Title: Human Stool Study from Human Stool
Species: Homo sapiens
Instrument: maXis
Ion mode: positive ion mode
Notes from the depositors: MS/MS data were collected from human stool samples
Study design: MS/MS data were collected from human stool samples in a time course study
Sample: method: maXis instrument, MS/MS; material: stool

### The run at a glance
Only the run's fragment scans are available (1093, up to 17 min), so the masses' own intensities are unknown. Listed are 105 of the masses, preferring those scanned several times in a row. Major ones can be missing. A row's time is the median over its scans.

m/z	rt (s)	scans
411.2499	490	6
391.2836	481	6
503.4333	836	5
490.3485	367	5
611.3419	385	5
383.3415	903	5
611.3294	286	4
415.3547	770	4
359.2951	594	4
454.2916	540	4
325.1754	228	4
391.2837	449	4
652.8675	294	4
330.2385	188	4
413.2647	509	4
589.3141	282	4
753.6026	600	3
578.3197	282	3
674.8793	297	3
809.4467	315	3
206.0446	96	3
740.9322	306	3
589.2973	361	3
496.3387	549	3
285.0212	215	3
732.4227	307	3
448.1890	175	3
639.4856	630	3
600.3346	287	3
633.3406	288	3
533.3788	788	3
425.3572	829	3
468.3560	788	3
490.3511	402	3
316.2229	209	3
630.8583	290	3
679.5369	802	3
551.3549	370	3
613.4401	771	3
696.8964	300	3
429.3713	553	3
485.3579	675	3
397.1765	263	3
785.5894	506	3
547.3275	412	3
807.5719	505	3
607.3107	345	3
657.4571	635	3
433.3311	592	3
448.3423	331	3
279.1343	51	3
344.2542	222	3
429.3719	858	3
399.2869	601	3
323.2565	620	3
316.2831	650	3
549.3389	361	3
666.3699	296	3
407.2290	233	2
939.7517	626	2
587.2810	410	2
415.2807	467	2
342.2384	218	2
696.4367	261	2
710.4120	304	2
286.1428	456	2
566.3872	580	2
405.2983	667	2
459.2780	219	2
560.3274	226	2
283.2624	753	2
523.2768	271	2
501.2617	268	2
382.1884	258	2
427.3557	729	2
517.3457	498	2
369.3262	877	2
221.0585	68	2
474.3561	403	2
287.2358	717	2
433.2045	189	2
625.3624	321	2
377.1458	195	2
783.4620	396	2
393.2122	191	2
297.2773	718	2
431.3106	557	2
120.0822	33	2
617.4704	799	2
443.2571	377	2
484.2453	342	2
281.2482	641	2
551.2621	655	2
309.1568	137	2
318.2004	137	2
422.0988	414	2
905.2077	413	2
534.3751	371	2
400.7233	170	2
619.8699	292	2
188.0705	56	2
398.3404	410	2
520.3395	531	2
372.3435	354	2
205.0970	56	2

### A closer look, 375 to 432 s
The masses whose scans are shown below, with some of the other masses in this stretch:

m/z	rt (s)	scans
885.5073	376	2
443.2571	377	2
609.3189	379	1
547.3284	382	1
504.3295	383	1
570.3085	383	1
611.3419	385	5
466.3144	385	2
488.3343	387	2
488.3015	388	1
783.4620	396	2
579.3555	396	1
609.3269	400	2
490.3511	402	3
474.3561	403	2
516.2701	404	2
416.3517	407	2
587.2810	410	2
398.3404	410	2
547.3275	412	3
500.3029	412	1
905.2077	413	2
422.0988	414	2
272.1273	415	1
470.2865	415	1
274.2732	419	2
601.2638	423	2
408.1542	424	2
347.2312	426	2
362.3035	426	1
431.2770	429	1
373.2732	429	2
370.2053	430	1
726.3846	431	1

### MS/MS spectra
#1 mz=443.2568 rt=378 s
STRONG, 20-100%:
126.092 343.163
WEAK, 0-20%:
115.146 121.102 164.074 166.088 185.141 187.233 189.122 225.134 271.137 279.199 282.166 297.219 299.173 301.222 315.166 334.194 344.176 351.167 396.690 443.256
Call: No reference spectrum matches. Tentative formulas, best first: C22H39N2O5S+ 0.09. By mass alone: 121.102 C9H13+.

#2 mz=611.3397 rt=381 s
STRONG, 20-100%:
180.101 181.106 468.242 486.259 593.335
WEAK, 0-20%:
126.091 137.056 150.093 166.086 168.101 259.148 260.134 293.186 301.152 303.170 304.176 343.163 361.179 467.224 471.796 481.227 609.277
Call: Likely formula C33H46N4O7 ([M+H]+, ion C33H47N4O7+). Class: Tetrapyrroles and derivatives. This scan alone may not settle the call.
Peak formulas, by exact mass:
593.335 C33H45N4O6+
486.259 C26H36N3O6+
481.227 C31H31NO4+•
467.224 C31H31O4+
361.179 C24H25O3+
343.163 C14H23N4O6+
304.176 C14H26NO6+
303.170 C17H23N2O3+
301.152 C12H21N4O5+
293.186 C16H25N2O3+
259.148 C20H19+
166.086 C9H12NO2+
137.056 C3H9N2O4+
126.091 C7H12NO+

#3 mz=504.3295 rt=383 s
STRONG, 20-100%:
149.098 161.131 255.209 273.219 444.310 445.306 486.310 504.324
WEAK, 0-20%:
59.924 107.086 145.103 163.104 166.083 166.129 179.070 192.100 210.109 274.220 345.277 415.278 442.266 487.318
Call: Ion formula probably C29H46NO6+. This scan alone may not settle the call.

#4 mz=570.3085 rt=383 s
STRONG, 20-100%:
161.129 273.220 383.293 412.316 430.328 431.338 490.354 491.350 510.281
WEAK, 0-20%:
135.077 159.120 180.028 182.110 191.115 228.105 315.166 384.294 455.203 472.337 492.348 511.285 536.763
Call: Ion formula probably C29H48NO8S+.
Peak formulas, by exact mass:
492.348 C29H48O6+•
490.354 C29H48NO5+
383.293 C26H39O2+
228.105 C11H18NO2S+
182.110 C14H14+•
159.120 C9H19S+

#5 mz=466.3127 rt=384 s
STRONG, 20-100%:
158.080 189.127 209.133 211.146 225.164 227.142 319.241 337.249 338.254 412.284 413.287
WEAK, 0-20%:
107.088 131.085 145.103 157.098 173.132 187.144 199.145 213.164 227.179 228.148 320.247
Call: C26H43NO6, [M+H]+: glycocholic acid or an isomer (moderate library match). CC(CCC(=O)NCC(=O)O)C1CCC2C3C(O)CC4CC(O)CCC4(C)C3CC(O)C12C. Belongs to Steroids and steroid derivatives.
Peak formulas, by exact mass:
412.284 C26H38NO3+
319.241 C24H31+
227.179 C17H23+
227.142 C16H19O+
225.164 C17H21+
213.164 C16H21+
209.133 C16H17+
173.132 C13H17+
158.080 C7H12NO3+
145.103 C11H13+
131.085 C10H11+

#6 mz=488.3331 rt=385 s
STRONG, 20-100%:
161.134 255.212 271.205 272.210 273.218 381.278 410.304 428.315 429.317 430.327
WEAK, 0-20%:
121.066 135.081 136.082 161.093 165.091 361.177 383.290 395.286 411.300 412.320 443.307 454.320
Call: [M+H]+ of C29H45NO5; a weak lead is CC(=O)OC1CCC2(C)C(CCC3C2CCC2(C)C3CC3OC4(OCC(C)CC4=NO)C(C)C32)C1 or something close to it. Class: Steroids and steroid derivatives.
Structure candidates for C29H45NO5 [M+H]+, most likely first:
CC(=O)OC1CCC2(C)C(CCC3C2CCC2(C)C3CC3OC4(OCC(C)CC4=NO)C(C)C32)C1, p=16%
CC(=O)OC1CCC2(C)C(CCC3C2CCC2(C)C3CC3OC4(CC(C)CO4)C(=NO)C(C)C32)C1, p=4%
something else, p=80%
Peak formulas, by exact mass:
428.315 C27H42NO3+
412.320 C27H42NO2+
411.300 C23H41NO5+•
381.278 C26H37O2+
271.205 C19H27O+
255.212 C19H27+
165.091 C10H13O2+
161.134 C12H17+
135.081 C9H11O+
121.066 C8H9O+

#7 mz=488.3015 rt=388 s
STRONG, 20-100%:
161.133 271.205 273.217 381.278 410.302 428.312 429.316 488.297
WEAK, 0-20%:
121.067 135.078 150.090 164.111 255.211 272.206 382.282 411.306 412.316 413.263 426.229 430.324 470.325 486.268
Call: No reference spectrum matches. No formula scored well. By mass alone: 161.133 C12H17+.

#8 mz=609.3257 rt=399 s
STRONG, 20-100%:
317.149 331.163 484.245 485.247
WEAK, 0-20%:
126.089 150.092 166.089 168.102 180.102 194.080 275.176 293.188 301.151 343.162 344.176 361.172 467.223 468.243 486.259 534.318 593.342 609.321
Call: Likely formula C33H44N4O7 ([M+H]+, ion C33H45N4O7+). Class: Tetrapyrroles and derivatives. This scan alone may not settle the call.
Structure candidates for C33H44N4O7 [M+H]+, most likely first:
CCC1=C(C)C(Cc2[nH]c(Cc3[nH]c(CC4NC(=O)C(C)=C4CCO)c(C)c3CCC(=O)O)c(CCC(=O)O)c2C)NC1=O, p=11%
something else, p=89%
Peak formulas, by exact mass:
486.259 C26H36N3O6+
467.223 C31H31O4+
361.172 C14H25N4O7+
344.176 C22H22N3O+
343.162 C14H23N4O6+
331.163 C13H23N4O6+
317.149 C17H21N2O4+
301.151 C12H21N4O5+
293.188 C16H25N2O3+
275.176 C16H23N2O2+
180.102 C10H14NO2+
168.102 C9H14NO2+
150.092 C9H12NO+

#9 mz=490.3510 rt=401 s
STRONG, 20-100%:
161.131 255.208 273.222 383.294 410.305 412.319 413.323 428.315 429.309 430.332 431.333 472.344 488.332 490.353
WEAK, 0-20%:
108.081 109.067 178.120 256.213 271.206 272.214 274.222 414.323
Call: Likely formula C29H47NO5 ([M+H]+, ion C29H48NO5+). Class: Steroids and steroid derivatives.
Structure candidates for C29H47NO5 [M+H]+, most likely first:
CC(=O)OC1CC(CO)CNC12OC1CC3C4CCC5CC(O)CCC5(C)C4CCC3(C)C1C2C (in silico), p=10%
CC(=O)OC1CCC2(C)C(CCC3C2CCC2(C)C3CC3OC4(NCC(CO)CC4O)C(C)C32)C1 (in silico), p=3%
something else, p=87%
Peak formulas, by exact mass:
490.353 precursor
472.344 C29H46NO4+
430.332 C27H44NO3+
428.315 C27H42NO3+
414.323 C23H44NO5+
410.305 C27H40NO2+
383.294 C26H39O2+
273.222 C19H29O+
272.214 C19H28O+•
271.206 C19H27O+
108.081 C7H10N+

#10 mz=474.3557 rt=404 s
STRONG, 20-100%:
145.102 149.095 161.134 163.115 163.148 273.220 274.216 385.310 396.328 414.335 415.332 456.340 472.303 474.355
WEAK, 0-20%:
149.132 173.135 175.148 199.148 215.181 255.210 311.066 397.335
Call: Ion formula probably C29H48NO4+.
Peak formulas, by exact mass:
474.355 precursor
414.335 C27H44NO2+
397.335 C27H43NO+•
396.328 C27H42NO+
385.310 C26H41O2+
274.216 C18H28NO+
273.220 C19H29O+
255.210 C19H27+
215.181 C16H23+
199.148 C15H19+
175.148 C13H19+
163.148 C12H19+
161.134 C12H17+
149.132 C11H17+
149.095 C10H13O+
145.102 C11H13+

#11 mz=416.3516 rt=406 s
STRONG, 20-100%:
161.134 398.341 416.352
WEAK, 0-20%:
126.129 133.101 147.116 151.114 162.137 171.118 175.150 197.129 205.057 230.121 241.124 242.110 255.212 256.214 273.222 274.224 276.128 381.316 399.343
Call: [M+H]+ of C27H45NO2; best candidate, uncertain: Tomatidine, CC1CCC2(NC1)OC1CC3C4CCC5CC(O)CCC5(C)C4CCC3(C)C1C2C. Class: Steroids and steroid derivatives.
Structure candidates for C27H45NO2 [M+H]+, most likely first:
Tomatidine, CC1CCC2(NC1)OC1CC3C4CCC5CC(O)CCC5(C)C4CCC3(C)C1C2C, p=56%
Teinemine, CC1CCC(C(C)C2C(O)CC3C4CC=C5CC(O)CCC5(C)C4CCC32C)NC1, p=10%
C=C(CN)CCC1OC2CC3C4CCC5CC(O)CCC5(C)C4CCC3(C)C2C1C, p=4%
something else, p=30%
Peak formulas, by exact mass:
416.352 precursor
398.341 C27H44NO+
381.316 C27H41O+
273.222 C19H29O+
255.212 C19H27+
171.118 C13H15+
161.134 C12H17+
147.116 C11H15+
133.101 C10H13+
126.129 C8H16N+

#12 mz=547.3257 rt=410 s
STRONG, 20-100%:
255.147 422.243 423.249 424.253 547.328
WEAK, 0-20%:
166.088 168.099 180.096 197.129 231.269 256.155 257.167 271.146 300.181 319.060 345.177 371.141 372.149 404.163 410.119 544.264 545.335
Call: Likely formula C32H42N4O4 ([M+H]+, ion C32H43N4O4+). Class: Tetrapyrroles and derivatives. This scan alone may not settle the call.
Peak formulas, by exact mass:
547.328 precursor
424.253 C29H32N2O+•
422.243 C25H32N3O3+
404.163 C23H22N3O4+
300.181 C13H24N4O4+•
271.146 C16H19N2O2+
256.155 C13H22NO4+
197.129 C10H17N2O2+
168.099 C4H14N3O4+
166.088 C9H12NO2+

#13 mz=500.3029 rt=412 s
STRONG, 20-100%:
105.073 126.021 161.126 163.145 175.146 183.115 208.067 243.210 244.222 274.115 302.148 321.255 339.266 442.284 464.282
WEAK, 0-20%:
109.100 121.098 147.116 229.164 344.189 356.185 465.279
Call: The ion is C26H46NO6S+.

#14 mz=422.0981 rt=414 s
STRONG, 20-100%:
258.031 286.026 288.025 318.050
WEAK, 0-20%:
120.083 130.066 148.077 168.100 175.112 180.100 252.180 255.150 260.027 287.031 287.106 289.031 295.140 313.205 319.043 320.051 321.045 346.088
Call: Likely O-Des[2-aminoethyl]-O-carboxymethyl dehydroamlodipine, CCOC(=O)c1c(COCC(=O)O)nc(C)c(C(=O)OC)c1-c1ccccc1Cl (C20H20ClNO7, [M+H]+). Class: Benzene and substituted derivatives.
Structure candidates for C20H20ClNO7 [M+H]+, most likely first:
O-Des[2-aminoethyl]-O-carboxymethyl dehydroamlodipine, CCOC(=O)c1c(COCC(=O)O)nc(C)c(C(=O)OC)c1-c1ccccc1Cl, p=83%
something else, p=17%
Peak formulas, by exact mass:
318.050 C13H15ClO7+•
288.025 C14H8O7+•
286.026 C15H9ClNO3+
258.031 C14H9ClNO2+
175.112 C12H15O+
148.077 C9H10NO+
130.066 C9H8N+

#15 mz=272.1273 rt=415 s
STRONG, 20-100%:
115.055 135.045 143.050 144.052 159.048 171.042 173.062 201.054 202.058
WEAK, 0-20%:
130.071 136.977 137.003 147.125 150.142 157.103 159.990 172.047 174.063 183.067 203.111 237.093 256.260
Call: [M+H]+ of C16H17NO3; best candidate, uncertain: Piperyline, O=C(C=CC=Cc1ccc2c(c1)OCO2)N1CCCC1. Some main peaks are unassigned, so the spectrum may be mixed.

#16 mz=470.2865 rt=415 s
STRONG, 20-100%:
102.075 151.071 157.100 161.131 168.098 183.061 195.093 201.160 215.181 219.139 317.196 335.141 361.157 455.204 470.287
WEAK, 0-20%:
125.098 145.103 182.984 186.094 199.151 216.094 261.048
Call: The ion is C26H41NNaO5+. This ion alone may not settle the call.

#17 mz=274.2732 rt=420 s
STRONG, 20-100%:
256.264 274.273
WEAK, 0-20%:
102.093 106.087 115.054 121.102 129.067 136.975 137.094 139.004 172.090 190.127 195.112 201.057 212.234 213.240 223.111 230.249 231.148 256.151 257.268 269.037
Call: The ion is C16H36NO2+.
Structure candidates, most likely first:
Palmitic acid, CCCCCCCCCCCCCCCC(=O)O as [M+NH4]+, p=22%
Lauryldiethanolamine, CCCCCCCCCCCCN(CCO)CCO as [M+H]+, p=7%
something else, p=71%
Peak formulas, by exact mass:
274.273 precursor
256.264 C16H34NO+
230.249 C14H32NO+
121.102 C9H13+
106.087 C4H12NO2+

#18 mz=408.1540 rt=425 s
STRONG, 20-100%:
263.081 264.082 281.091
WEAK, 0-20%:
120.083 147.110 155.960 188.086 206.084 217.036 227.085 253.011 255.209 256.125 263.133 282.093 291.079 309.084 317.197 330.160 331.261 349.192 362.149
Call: Likely formula C22H21N3O5 ([M+H]+, ion C22H22N3O5+). This scan alone may not settle the call.
Structure candidates for C22H21N3O5 [M+H]+, most likely first:
CC(C)C(NC(=O)c1cc2c([nH]c3ccccc32)c(-c2ccc(CO)o2)n1)C(=O)O (in silico), p=15%
something else, p=85%
Peak formulas, by exact mass:
362.149 C21H20N3O3+
330.160 C21H20N3O+
281.091 C16H13N2O3+
263.081 C16H11N2O2+
256.125 C20H16+•
227.085 C18H11+

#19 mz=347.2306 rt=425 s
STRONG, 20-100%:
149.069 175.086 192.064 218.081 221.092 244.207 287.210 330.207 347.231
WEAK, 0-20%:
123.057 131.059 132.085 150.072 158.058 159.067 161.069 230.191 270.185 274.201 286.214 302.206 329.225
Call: Ion formula probably C20H31N2O3+. This scan alone may not settle the call.

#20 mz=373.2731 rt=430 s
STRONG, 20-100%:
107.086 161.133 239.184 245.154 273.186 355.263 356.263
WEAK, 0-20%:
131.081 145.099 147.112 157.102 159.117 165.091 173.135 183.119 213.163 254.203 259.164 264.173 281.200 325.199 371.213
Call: The ion is C24H37O3+. Some main peaks are unassigned, so the spectrum may be mixed.

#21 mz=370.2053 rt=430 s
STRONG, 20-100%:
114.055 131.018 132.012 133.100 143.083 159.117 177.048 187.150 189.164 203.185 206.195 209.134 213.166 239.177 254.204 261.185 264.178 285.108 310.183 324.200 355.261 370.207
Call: Ion formula probably C19H32NO4S+. This scan alone may not settle the call.

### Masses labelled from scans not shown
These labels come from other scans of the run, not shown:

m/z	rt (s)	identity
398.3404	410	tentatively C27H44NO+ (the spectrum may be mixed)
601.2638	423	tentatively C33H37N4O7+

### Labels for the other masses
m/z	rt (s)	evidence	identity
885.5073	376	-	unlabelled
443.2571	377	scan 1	unlabelled
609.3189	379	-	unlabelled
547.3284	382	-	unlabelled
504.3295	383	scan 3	tentatively C29H46NO6+
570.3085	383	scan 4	tentatively C29H48NO8S+
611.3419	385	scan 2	probably C33H46N4O7 [M+H]+
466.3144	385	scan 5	tentatively glycocholic acid or an isomer, C26H43NO6 [M+H]+
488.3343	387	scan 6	tentatively CC(=O)OC1CCC2(C)C(CCC3C2CCC2(C)C3CC3OC4(OCC(C)CC4=NO)C(C)C32)C1 or an isomer, C29H45NO5 [M+H]+
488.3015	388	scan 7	unlabelled
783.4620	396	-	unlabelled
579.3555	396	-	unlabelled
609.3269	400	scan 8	probably C33H44N4O7 [M+H]+
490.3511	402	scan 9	probably C29H47NO5 [M+H]+
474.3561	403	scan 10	tentatively C29H48NO4+
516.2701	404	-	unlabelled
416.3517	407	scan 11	tentatively Tomatidine, C27H45NO2 [M+H]+
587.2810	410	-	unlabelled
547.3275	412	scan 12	probably C32H42N4O4 [M+H]+
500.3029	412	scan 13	probably C26H46NO6S+
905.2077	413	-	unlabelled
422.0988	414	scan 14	likely O-Des[2-aminoethyl]-O-carboxymethyl dehydroamlodipine, C20H20ClNO7 [M+H]+
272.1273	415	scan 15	tentatively Piperyline, C16H17NO3 [M+H]+ (the spectrum may be mixed)
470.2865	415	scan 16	probably C26H41NNaO5+
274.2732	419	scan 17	C16H36NO2+
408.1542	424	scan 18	probably C22H21N3O5 [M+H]+
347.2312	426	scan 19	tentatively C20H31N2O3+
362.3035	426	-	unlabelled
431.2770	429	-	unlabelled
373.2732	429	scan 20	probably C24H37O3+ (the spectrum may be mixed)
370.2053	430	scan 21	tentatively C19H32NO4S+
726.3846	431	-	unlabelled